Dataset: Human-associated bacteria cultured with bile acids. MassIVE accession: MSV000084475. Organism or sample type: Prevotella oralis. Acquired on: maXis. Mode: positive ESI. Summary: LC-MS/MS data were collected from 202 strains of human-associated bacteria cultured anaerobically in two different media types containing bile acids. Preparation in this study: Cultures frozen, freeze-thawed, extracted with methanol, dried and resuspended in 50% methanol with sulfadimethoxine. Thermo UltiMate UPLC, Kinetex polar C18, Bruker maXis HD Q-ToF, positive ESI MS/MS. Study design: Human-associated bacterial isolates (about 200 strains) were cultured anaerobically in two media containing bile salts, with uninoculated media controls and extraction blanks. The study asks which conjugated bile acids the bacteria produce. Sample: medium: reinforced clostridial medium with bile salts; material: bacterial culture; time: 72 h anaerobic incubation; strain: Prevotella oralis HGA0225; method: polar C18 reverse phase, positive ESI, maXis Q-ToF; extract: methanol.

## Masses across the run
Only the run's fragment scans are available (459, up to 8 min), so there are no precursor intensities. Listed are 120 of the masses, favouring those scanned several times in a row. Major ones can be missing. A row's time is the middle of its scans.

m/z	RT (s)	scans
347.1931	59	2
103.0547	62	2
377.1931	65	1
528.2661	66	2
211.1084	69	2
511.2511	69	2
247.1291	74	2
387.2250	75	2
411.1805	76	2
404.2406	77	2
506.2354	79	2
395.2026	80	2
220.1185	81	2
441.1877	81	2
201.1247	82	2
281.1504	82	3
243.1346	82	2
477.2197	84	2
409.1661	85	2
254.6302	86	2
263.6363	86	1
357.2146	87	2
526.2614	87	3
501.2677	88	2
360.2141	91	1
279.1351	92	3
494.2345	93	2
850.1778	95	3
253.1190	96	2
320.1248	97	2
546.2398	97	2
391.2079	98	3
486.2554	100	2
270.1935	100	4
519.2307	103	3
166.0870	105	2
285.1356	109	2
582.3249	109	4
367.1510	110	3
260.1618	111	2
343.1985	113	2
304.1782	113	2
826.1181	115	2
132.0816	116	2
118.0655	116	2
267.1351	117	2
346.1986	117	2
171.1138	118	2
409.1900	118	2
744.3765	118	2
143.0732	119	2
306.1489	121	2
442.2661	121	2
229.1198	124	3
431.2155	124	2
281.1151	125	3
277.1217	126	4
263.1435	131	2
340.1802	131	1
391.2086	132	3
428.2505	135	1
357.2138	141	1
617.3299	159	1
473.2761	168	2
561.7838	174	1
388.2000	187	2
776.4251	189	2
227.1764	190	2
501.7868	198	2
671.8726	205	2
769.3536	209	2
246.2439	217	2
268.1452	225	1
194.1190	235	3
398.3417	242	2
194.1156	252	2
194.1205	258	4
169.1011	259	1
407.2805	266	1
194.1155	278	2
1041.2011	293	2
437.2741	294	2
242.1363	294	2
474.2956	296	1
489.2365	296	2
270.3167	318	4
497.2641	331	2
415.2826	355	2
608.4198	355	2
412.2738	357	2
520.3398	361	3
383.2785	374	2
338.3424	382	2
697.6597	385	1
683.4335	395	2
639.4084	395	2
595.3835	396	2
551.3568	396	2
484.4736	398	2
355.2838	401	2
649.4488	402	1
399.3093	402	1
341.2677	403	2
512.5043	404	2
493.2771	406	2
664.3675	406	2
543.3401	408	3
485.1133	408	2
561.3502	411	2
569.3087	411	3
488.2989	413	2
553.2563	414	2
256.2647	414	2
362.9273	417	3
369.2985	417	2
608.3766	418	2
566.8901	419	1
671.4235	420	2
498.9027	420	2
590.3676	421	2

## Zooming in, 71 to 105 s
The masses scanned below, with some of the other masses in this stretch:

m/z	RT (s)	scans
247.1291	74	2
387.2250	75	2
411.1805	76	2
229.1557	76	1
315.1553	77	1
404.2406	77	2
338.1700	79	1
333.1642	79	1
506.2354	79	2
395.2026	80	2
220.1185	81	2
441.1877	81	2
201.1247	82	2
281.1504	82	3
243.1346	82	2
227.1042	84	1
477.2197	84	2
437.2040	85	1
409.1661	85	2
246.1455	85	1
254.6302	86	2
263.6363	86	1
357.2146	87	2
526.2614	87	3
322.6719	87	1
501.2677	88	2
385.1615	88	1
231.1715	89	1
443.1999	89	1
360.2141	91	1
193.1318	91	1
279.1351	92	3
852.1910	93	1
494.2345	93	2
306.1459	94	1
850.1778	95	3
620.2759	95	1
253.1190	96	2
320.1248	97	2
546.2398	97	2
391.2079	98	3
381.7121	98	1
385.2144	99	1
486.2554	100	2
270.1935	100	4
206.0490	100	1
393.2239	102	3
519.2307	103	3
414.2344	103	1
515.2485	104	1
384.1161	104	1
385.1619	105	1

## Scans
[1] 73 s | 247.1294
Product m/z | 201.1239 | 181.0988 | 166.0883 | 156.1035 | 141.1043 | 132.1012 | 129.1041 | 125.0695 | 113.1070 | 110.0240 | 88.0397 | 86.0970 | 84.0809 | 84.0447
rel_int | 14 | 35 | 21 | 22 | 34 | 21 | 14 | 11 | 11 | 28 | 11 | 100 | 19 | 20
Tentatively aspartylleucine, CC(C)CC(NC(=O)C(N)CC(=O)O)C(=O)O or a related isomer (C10H18N2O5, [M+H]+). Likely class: Carboxylic acids and derivatives.
Peak formulas, by exact mass: m/z 84.0447 C4H6NO+; m/z 84.0809 C5H10N+; m/z 86.0970 C5H12N+; m/z 88.0397 C3H6NO2+; m/z 110.0240 C5H4NO2+; m/z 113.1070 C6H13N2+; m/z 132.1012 C6H14NO2+; m/z 201.1239 C9H17N2O3+ (CH2O2 lost)

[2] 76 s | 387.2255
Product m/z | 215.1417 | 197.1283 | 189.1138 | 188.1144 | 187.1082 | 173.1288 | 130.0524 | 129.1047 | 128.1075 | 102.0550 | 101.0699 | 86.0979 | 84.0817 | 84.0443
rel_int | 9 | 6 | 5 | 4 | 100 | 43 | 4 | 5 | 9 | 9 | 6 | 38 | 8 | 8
Tentative composition C17H31N4O6+.
Peak formulas, by exact mass: m/z 84.0443 C4H6NO+; m/z 84.0817 C5H10N+; m/z 101.0699 C4H9N2O+; m/z 102.0550 C4H8NO2+; m/z 128.1075 C7H14NO+; m/z 173.1288 C8H17N2O2+; m/z 187.1082 C8H15N2O3+; m/z 197.1283 C10H17N2O2+; m/z 215.1417 C15H19O+

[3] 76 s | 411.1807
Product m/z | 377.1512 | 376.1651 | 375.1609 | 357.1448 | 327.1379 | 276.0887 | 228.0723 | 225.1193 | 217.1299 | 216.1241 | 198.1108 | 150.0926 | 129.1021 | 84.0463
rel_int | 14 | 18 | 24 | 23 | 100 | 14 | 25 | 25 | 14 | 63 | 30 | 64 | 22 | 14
Likely formula C16H30N2O8S ([M+H]+, ion C16H31N2O8S+).
Peak formulas, by exact mass: m/z 129.1021 C6H13N2O+; m/z 216.1241 C10H18NO4+; m/z 225.1193 C12H19NOS+•; m/z 228.0723 C6H14NO8+; m/z 276.0887 C11H18NO5S+; m/z 327.1379 C15H23N2O4S+; m/z 376.1651 C16H28N2O6S+•; m/z 377.1512 C16H27NO7S+•
Possible structures for C16H30N2O8S [M+H]+ (probability): CSCCC(NC(=O)C(NCC(=O)C(O)C(O)C(O)CO)C(C)C)C(=O)O (in silico) 9%; CSCCC(NC(=O)C(NCC1(O)OCC(O)C(O)C1O)C(C)C)C(=O)O (in silico) 4%; something else 87%

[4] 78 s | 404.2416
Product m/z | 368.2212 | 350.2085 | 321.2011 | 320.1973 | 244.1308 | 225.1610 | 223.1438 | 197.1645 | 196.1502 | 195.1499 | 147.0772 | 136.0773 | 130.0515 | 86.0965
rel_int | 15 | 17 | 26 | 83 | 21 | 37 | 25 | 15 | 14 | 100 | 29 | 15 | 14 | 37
Tentative composition C18H34N3O7+. This scan alone may not settle the call.
Peak formulas, by exact mass: m/z 86.0965 C5H12N+; m/z 147.0772 C5H11N2O3+; m/z 195.1499 C11H19N2O+; m/z 197.1645 C11H21N2O+; m/z 223.1438 C12H19N2O2+; m/z 225.1610 C12H21N2O2+; m/z 320.1973 C17H26N3O3+; m/z 350.2085 C18H28N3O4+ (3 H2O lost)

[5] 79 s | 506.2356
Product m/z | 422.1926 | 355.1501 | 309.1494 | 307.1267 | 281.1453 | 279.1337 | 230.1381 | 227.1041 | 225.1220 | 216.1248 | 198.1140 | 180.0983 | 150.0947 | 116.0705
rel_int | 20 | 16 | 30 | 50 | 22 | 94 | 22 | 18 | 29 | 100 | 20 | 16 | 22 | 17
Likely formula C21H35N3O11 ([M+H]+, ion C21H36N3O11+).
Peak formulas, by exact mass: m/z 116.0705 C5H10NO2+; m/z 180.0983 C5H14N3O4+; m/z 198.1140 C13H14N2+•; m/z 216.1248 C13H16N2O+•; m/z 225.1220 C11H17N2O3+; m/z 227.1041 C13H13N3O+•; m/z 230.1381 C11H20NO4+; m/z 279.1337 C14H19N2O4+; m/z 309.1494 C20H21O3+; m/z 355.1501 C16H23N2O7+; m/z 422.1926 C20H28N3O7+
Possible structures for C21H35N3O11 [M+H]+ (probability): CC(C)C(NCC(=O)C(O)C(O)C(O)CO)C(=O)NC(CCC(=O)O)C(=O)N1CCCC1C(=O)O (in silico) 13%; something else 87%

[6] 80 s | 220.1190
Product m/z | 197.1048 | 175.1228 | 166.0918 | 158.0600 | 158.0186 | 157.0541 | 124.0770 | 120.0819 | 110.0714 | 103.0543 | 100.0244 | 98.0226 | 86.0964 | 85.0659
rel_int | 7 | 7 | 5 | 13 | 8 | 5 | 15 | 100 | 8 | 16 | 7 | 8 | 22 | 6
Composition C9H18NO5+; not identified further. This scan alone may not settle the call.

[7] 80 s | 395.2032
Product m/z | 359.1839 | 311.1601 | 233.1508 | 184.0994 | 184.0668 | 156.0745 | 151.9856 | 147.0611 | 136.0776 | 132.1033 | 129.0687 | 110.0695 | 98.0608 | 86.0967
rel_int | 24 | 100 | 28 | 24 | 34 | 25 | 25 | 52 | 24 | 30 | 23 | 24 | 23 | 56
Tentative composition C16H31N2O9+. This scan alone may not settle the call.

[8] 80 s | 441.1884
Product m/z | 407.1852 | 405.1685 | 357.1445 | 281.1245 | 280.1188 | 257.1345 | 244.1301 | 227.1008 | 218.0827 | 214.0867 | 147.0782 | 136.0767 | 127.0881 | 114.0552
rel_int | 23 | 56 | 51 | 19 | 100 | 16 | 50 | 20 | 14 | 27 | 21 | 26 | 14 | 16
Likely formula C20H28N2O9 ([M+H]+, ion C20H29N2O9+). This scan alone may not settle the call.
Peak formulas, by exact mass: m/z 114.0552 C5H8NO2+; m/z 214.0867 C13H12NO2+; m/z 218.0827 C15H10N2+•; m/z 257.1345 C8H21N2O7+; m/z 280.1188 C14H18NO5+; m/z 357.1445 C19H21N2O5+
Possible structures for C20H28N2O9 [M+H]+ (probability): O=C(CNC(Cc1ccc(O)cc1)C(=O)N1CCCC1C(=O)O)C(O)C(O)C(O)CO (in silico) 6%; O=C(O)C1CCCN1C(=O)C(Cc1ccc(O)cc1)NCC1(O)OC(CO)C(O)C1O (in silico) 5%; something else 89%

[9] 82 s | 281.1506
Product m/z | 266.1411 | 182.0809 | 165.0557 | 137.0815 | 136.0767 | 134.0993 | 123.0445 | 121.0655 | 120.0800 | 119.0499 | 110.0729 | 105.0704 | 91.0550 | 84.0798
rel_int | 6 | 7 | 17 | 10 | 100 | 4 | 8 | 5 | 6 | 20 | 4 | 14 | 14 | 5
Tentatively Tyrosyl-Valine, CC(C)C(NC(=O)C(N)Cc1ccc(O)cc1)C(=O)O or a related isomer (C14H20N2O4, [M+H]+).

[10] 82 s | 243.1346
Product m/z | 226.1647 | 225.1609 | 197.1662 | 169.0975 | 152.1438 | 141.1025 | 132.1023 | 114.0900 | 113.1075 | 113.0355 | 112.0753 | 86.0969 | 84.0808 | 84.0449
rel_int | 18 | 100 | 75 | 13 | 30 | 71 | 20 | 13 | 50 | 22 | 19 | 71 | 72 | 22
Likely formula C11H18N2O4 ([M+H]+, ion C11H19N2O4+).
Peak formulas, by exact mass: m/z 84.0449 C4H6NO+; m/z 84.0808 C5H10N+; m/z 86.0969 C5H12N+; m/z 112.0753 C6H10NO+; m/z 113.0355 C4H5N2O2+; m/z 113.1075 C6H13N2+; m/z 132.1023 C6H14NO2+; m/z 141.1025 C7H13N2O+; m/z 152.1438 C10H18N+ (CHNO4 lost); m/z 169.0975 C8H13N2O2+ (C3H6O2 lost)

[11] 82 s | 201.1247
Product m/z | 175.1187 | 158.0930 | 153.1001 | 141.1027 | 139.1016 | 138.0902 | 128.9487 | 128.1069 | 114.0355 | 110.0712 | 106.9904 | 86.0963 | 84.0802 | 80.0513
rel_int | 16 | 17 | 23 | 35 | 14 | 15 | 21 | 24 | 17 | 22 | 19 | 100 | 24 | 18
Composition C9H17N2O3+; not identified further. This scan alone may not settle the call.

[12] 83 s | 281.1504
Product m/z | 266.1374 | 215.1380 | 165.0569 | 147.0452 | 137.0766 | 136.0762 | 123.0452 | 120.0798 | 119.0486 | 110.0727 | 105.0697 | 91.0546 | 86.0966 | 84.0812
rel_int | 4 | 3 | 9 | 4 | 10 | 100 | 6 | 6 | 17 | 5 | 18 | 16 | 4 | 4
Tentatively Tyrosyl-Valine, CC(C)C(NC(=O)C(N)Cc1ccc(O)cc1)C(=O)O or a related isomer (C14H20N2O4, [M+H]+).
Peak formulas, by exact mass: m/z 84.0812 C5H10N+; m/z 86.0966 C5H12N+; m/z 91.0546 C7H7+; m/z 105.0697 C8H9+; m/z 119.0486 C8H7O+; m/z 120.0798 C8H10N+; m/z 136.0762 C8H10NO+

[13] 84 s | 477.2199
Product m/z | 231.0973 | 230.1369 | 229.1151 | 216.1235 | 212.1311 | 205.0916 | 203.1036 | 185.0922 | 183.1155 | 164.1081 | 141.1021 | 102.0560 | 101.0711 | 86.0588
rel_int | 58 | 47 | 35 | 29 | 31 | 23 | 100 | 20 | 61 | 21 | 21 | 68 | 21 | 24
Likely formula C19H32N4O10 ([M+H]+, ion C19H33N4O10+). This scan alone may not settle the call.
Peak formulas, by exact mass: m/z 101.0711 C4H9N2O+; m/z 141.1021 C7H13N2O+; m/z 185.0922 C8H13N2O3+; m/z 203.1036 C8H15N2O4+; m/z 212.1311 C14H16N2+•; m/z 216.1235 C10H18NO4+; m/z 229.1151 C5H17N4O6+; m/z 231.0973 C9H15N2O5+

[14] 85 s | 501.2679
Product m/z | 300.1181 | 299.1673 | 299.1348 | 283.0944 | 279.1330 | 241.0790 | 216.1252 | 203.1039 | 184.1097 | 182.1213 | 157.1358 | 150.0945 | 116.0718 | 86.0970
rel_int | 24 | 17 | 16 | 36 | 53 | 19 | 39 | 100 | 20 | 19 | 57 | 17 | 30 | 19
Likely formula C21H36N6O8 ([M+H]+, ion C21H37N6O8+). This scan alone may not settle the call.
Peak formulas, by exact mass: m/z 86.0970 C5H12N+; m/z 203.1039 C9H11N6+; m/z 216.1252 C11H14N5+; m/z 279.1330 C14H19N2O4+; m/z 299.1348 C12H19N4O5+; m/z 299.1673 C8H23N6O6+; m/z 300.1181 C12H18N3O6+
Possible structures for C21H36N6O8 [M+H]+ (probability): CC(C)CC(NC(=O)C(C)N)C(=O)NC(CC(N)=O)C(=O)N1CCCC1C(=O)NC(CO)C(=O)O (in silico) 6%; CCC(C)C(NC(=O)C(C)N)C(=O)NC(CC(N)=O)C(=O)N1CCCC1C(=O)NC(CO)C(=O)O (in silico) 4%; something else 90%

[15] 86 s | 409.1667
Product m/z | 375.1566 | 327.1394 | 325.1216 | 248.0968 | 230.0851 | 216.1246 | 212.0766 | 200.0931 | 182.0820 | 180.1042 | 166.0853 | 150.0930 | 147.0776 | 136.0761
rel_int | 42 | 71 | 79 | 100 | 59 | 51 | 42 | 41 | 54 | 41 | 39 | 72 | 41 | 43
Low-mass fragments fit 136.0761 C8H10NO+. Possible markers: 136.0761 (tyrosine immonium).

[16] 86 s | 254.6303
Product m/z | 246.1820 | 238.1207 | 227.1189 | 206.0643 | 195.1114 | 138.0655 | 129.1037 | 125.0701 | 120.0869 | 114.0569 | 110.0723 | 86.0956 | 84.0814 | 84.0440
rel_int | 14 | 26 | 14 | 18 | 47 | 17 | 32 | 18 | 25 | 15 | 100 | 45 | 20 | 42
No annotation.

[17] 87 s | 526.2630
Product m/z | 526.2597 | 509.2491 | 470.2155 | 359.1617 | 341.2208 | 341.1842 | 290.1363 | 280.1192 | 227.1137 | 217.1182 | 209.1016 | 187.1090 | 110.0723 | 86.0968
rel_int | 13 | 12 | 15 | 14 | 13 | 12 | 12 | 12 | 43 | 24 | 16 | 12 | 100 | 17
Likely formula C22H35N7O8 ([M+H]+, ion C22H36N7O8+). This scan alone may not settle the call.
Peak formulas, by exact mass: m/z 86.0968 C5H12N+; m/z 209.1016 C8H17O6+; m/z 217.1182 C9H17N2O4+; m/z 359.1617 C19H23N2O5+; m/z 526.2597 C22H36N7O8+ precursor
Possible structures for C22H35N7O8 [M+H]+ (probability): CCC(C)C(NC(=O)CNC(=O)C(N)CCC(=O)O)C(=O)NC(Cc1cnc[nH]1)C(=O)NC(C)C(=O)O (in silico) 11%; CC(C)CC(NC(=O)CNC(=O)C(N)CCC(=O)O)C(=O)NC(Cc1cnc[nH]1)C(=O)NC(C)C(=O)O 6%; something else 83%

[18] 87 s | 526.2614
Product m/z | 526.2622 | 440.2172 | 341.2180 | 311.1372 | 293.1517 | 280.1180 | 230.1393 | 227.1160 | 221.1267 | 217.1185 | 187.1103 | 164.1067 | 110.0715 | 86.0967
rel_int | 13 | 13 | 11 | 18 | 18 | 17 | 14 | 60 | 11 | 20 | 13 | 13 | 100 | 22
Likely formula C22H35N7O8 ([M+H]+, ion C22H36N7O8+). This scan alone may not settle the call.
Peak formulas, by exact mass: m/z 86.0967 C5H12N+; m/z 110.0715 C5H8N3+; m/z 164.1067 C10H14NO+; m/z 187.1103 C11H13N3+•; m/z 311.1372 C15H21NO6+•; m/z 526.2622 C22H36N7O8+ precursor
Possible structures for C22H35N7O8 [M+H]+ (probability): CCC(C)C(NC(=O)CNC(=O)C(N)CCC(=O)O)C(=O)NC(Cc1cnc[nH]1)C(=O)NC(C)C(=O)O (in silico) 11%; CC(C)CC(NC(=O)CNC(=O)C(N)CCC(=O)O)C(=O)NC(Cc1cnc[nH]1)C(=O)NC(C)C(=O)O 6%; something else 83%

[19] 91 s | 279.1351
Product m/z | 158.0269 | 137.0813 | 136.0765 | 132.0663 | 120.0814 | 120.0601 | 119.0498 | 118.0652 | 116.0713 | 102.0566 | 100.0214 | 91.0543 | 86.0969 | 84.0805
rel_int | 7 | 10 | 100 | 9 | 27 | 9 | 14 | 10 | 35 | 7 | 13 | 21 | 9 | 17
Likely formula C14H18N2O4 ([M+H]+, ion C14H19N2O4+). Likely class: Carboxylic acids and derivatives.
Peak formulas, by exact mass: m/z 84.0805 C5H10N+; m/z 86.0969 C5H12N+; m/z 91.0543 C7H7+; m/z 116.0713 C5H10NO2+; m/z 118.0652 C8H8N+; m/z 119.0498 C8H7O+; m/z 120.0814 C8H10N+; m/z 132.0663 C5H10NO3+; m/z 136.0765 C8H10NO+

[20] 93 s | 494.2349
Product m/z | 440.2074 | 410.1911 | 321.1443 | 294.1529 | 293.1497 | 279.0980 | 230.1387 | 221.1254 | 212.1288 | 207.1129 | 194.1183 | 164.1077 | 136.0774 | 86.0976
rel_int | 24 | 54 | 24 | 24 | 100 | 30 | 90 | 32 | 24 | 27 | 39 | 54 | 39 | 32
Likely formula C20H35N3O11 ([M+H]+, ion C20H36N3O11+). This scan alone may not settle the call.
Peak formulas, by exact mass: m/z 164.1077 C10H14NO+; m/z 194.1183 C11H16NO2+; m/z 207.1129 C11H15N2O2+; m/z 212.1288 C11H18NO3+; m/z 230.1387 C11H20NO4+; m/z 410.1911 C19H28N3O7+

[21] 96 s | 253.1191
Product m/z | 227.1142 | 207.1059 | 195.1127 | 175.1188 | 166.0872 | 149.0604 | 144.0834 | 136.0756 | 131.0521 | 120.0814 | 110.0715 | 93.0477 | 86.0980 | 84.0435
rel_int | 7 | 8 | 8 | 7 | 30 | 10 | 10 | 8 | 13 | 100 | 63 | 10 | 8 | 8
Likely formula C12H16N2O4 ([M+H]+, ion C12H17N2O4+).
Peak formulas, by exact mass: m/z 84.0435 C4H6NO+; m/z 120.0814 C8H10N+; m/z 136.0756 C8H10NO+; m/z 149.0604 C9H9O2+; m/z 166.0872 C9H12NO2+ (C3H5NO2 lost); m/z 195.1127 C10H15N2O2+ (C2H2O2 lost)

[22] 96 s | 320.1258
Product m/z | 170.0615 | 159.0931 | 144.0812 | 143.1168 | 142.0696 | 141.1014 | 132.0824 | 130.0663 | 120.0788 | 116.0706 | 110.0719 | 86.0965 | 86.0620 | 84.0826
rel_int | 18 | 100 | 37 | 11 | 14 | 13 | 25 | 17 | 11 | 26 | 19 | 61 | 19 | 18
Composition C15H18N3O5+; not identified further. This scan alone may not settle the call.

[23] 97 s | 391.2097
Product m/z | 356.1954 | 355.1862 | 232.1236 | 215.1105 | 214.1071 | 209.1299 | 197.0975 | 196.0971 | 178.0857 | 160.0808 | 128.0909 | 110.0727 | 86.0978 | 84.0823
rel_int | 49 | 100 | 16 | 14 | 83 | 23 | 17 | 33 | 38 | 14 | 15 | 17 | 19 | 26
Tentative composition C17H31N2O8+. This scan alone may not settle the call.
Peak formulas, by exact mass: m/z 178.0857 C10H12NO2+; m/z 196.0971 C10H14NO3+; m/z 214.1071 C10H16NO4+; m/z 355.1862 C17H27N2O6+ (2 H2O lost); m/z 356.1954 C17H28N2O6+•

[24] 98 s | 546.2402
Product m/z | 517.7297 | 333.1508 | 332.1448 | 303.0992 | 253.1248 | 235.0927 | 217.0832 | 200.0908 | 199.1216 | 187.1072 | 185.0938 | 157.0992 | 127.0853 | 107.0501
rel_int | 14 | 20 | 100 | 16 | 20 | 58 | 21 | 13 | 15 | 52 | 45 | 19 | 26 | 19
Tentative composition C22H36N5O11+.
Peak formulas, by exact mass: m/z 107.0501 C7H7O+; m/z 185.0938 C11H11N3+•; m/z 187.1072 C8H15N2O3+; m/z 200.0908 C9H14NO4+; m/z 235.0927 C8H15N2O6+; m/z 332.1448 C13H22N3O7+

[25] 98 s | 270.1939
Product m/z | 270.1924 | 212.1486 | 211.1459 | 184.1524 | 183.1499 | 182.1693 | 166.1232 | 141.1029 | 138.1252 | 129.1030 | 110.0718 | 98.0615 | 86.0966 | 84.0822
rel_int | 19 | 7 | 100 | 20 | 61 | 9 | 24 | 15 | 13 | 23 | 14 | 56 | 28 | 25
Tentative composition C12H24N5O2+. This scan alone may not settle the call.

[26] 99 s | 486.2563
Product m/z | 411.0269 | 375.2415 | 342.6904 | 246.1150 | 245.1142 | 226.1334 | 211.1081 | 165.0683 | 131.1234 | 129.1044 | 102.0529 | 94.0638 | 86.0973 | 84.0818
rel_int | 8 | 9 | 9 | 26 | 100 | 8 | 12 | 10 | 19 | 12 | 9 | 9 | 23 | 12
Tentative composition C21H36N5O8+. This scan alone may not settle the call.
Peak formulas, by exact mass: m/z 84.0818 C5H10N+; m/z 86.0973 C5H12N+; m/z 211.1081 C10H15N2O3+; m/z 226.1334 C14H16N3+; m/z 245.1142 C10H17N2O5+

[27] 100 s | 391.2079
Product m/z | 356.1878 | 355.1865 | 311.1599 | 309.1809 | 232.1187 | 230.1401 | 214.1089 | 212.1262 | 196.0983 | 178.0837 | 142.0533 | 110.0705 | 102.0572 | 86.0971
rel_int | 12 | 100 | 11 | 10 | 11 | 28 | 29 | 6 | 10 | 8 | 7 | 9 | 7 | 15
Likely formula C17H30N2O8 ([M+H]+, ion C17H31N2O8+). This scan alone may not settle the call.
Peak formulas, by exact mass: m/z 86.0971 C5H12N+; m/z 214.1089 C13H14N2O+•; m/z 230.1401 C14H18N2O+•; m/z 232.1187 C10H18NO5+; m/z 309.1809 C16H25N2O4+; m/z 311.1599 C15H23N2O5+; m/z 355.1865 C17H27N2O6+ (2 H2O lost)

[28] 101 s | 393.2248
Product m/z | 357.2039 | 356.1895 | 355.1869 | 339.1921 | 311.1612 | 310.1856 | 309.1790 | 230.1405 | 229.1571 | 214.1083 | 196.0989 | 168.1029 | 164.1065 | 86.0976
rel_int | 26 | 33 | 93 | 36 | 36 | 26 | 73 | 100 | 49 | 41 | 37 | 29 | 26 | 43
Likely formula C17H32N2O8 ([M+H]+, ion C17H33N2O8+).
Peak formulas, by exact mass: m/z 164.1065 C10H14NO+; m/z 196.0989 C13H12N2+•; m/z 214.1083 C10H16NO4+; m/z 230.1405 C14H18N2O+•; m/z 310.1856 C13H28NO7+ (C4H5NO lost); m/z 311.1612 C15H23N2O5+; m/z 339.1921 C17H27N2O5+ (3 H2O lost); m/z 357.2039 C17H29N2O6+ (2 H2O lost)

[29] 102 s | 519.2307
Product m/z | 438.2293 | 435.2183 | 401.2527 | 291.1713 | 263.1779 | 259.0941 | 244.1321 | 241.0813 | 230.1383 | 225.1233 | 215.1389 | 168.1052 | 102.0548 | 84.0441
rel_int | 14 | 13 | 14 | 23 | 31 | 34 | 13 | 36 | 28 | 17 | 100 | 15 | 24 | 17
Likely formula C21H34N4O11 ([M+H]+, ion C21H35N4O11+). Likely class: Polypeptides. This scan alone may not settle the call.
Peak formulas, by exact mass: m/z 84.0441 C4H6NO+; m/z 102.0548 C4H8NO2+; m/z 215.1389 C10H19N2O3+; m/z 225.1233 C11H17N2O3+; m/z 230.1383 C11H20NO4+; m/z 241.0813 C10H13N2O5+; m/z 244.1321 C15H18NO2+; m/z 259.0941 C13H13N3O3+•; m/z 291.1713 C16H23N2O3+; m/z 401.2527 C19H35N3O6+•
Possible structures for C21H34N4O11 [M+H]+ (probability): CC(C)CC(NC(=O)C(N)CCC(=O)O)C(=O)NC(CCC(=O)O)C(=O)NC(CCC(=O)O)C(=O)O (in silico) 8%; CCC(C)C(NC(=O)C(N)CCC(=O)O)C(=O)NC(CCC(=O)O)C(=O)NC(CCC(=O)O)C(=O)O (in silico) 4%; something else 88%

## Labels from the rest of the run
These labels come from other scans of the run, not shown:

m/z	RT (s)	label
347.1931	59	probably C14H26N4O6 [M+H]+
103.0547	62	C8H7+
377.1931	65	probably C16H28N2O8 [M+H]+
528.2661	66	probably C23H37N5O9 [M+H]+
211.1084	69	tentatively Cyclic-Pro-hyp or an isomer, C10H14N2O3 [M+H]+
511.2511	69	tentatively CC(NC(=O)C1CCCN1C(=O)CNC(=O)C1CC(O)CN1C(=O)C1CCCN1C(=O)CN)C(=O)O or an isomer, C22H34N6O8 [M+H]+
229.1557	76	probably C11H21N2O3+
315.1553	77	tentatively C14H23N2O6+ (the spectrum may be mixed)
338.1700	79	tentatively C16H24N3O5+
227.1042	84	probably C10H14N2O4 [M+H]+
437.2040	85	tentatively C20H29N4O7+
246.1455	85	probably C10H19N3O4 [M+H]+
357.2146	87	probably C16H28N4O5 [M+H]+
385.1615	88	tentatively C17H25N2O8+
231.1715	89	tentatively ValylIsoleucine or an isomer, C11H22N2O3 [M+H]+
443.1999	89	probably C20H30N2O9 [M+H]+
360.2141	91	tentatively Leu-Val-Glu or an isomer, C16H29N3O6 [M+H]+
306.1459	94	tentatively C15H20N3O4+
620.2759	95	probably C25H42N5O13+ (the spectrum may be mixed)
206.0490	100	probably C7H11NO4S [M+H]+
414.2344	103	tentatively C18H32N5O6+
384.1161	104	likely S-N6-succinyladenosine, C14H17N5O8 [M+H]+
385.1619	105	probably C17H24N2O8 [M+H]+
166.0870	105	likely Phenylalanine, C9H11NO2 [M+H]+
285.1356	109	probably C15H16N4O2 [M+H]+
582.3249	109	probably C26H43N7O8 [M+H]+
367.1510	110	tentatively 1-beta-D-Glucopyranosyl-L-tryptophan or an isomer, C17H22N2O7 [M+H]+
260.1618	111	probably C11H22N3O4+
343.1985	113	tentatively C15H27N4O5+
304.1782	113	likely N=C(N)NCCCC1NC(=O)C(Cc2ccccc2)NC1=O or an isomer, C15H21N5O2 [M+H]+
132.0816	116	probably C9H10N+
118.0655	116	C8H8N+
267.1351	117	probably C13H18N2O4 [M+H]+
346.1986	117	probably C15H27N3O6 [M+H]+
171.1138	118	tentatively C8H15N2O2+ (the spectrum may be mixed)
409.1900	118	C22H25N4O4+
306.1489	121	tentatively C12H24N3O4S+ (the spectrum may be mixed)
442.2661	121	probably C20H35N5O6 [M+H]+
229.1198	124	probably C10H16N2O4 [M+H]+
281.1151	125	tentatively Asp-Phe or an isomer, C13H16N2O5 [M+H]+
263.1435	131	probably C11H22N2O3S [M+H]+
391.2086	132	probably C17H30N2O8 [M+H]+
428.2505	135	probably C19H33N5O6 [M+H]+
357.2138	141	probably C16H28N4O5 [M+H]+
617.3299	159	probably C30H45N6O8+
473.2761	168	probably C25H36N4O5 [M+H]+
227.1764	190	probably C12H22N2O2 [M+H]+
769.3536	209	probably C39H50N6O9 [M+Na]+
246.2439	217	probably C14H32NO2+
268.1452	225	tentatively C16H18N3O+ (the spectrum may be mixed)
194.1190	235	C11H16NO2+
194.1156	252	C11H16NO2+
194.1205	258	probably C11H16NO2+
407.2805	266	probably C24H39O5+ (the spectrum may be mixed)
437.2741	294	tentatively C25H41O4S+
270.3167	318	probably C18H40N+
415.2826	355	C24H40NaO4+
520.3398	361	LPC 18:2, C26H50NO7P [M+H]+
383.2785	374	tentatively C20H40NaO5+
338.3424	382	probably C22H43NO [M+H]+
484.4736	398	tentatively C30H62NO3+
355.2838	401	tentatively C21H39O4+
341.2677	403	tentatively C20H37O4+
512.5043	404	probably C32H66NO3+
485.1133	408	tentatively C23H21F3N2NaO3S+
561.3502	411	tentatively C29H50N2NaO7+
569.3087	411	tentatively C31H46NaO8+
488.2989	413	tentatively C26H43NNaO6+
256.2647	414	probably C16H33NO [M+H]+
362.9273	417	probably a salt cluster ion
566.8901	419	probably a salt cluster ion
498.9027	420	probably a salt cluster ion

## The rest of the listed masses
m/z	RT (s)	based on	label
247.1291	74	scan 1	tentatively aspartylleucine or an isomer, C10H18N2O5 [M+H]+
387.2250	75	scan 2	tentatively C17H31N4O6+
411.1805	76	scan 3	probably C16H30N2O8S [M+H]+
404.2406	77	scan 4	tentatively C18H34N3O7+
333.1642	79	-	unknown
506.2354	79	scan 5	probably C21H35N3O11 [M+H]+
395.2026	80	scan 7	tentatively C16H31N2O9+
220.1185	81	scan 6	probably C9H18NO5+
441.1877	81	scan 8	probably C20H28N2O9 [M+H]+
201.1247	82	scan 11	probably C9H17N2O3+
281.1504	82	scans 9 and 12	tentatively Tyrosyl-Valine or an isomer, C14H20N2O4 [M+H]+
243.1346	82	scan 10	probably C11H18N2O4 [M+H]+
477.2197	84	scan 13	probably C19H32N4O10 [M+H]+
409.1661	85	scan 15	unknown
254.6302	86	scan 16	unknown
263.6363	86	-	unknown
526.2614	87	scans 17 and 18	probably C22H35N7O8 [M+H]+
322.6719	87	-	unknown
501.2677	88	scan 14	probably C21H36N6O8 [M+H]+
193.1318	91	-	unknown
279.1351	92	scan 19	probably C14H18N2O4 [M+H]+
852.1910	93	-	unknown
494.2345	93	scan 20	probably C20H35N3O11 [M+H]+
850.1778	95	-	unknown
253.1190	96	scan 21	probably C12H16N2O4 [M+H]+
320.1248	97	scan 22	probably C15H18N3O5+
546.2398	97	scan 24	tentatively C22H36N5O11+
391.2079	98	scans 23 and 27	probably C17H30N2O8 [M+H]+
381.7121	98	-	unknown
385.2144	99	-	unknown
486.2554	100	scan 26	tentatively C21H36N5O8+
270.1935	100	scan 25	tentatively C12H24N5O2+
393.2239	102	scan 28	probably C17H32N2O8 [M+H]+
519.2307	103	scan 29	probably C21H34N4O11 [M+H]+
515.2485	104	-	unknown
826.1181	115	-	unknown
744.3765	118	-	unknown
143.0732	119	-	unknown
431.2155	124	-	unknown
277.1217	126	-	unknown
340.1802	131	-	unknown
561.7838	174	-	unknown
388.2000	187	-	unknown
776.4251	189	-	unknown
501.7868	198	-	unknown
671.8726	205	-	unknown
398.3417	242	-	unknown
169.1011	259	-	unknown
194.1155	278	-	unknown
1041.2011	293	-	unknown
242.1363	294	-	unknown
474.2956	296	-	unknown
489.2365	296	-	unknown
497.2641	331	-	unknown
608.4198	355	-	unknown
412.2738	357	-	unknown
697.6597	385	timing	probably [2M+Na]+ of the molecule that gives 338.3424 (C22H43NO)
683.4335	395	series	likely an ethoxylated polymer, in a series with steps of C2H4O
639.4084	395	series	likely an ethoxylated polymer, in a series with steps of C2H4O
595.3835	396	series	likely an ethoxylated polymer, in a series with steps of C2H4O
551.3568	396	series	likely an ethoxylated polymer, in a series with steps of C2H4O
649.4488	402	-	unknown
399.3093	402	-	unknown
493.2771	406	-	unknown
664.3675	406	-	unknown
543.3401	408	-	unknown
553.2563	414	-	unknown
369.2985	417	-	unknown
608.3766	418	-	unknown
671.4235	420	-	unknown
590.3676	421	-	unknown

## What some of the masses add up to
- At 382 s, 2 masses probably come from one molecule, C22H43NO: 338.3424 [M+H]+ and 697.6597 [2M+Na]+.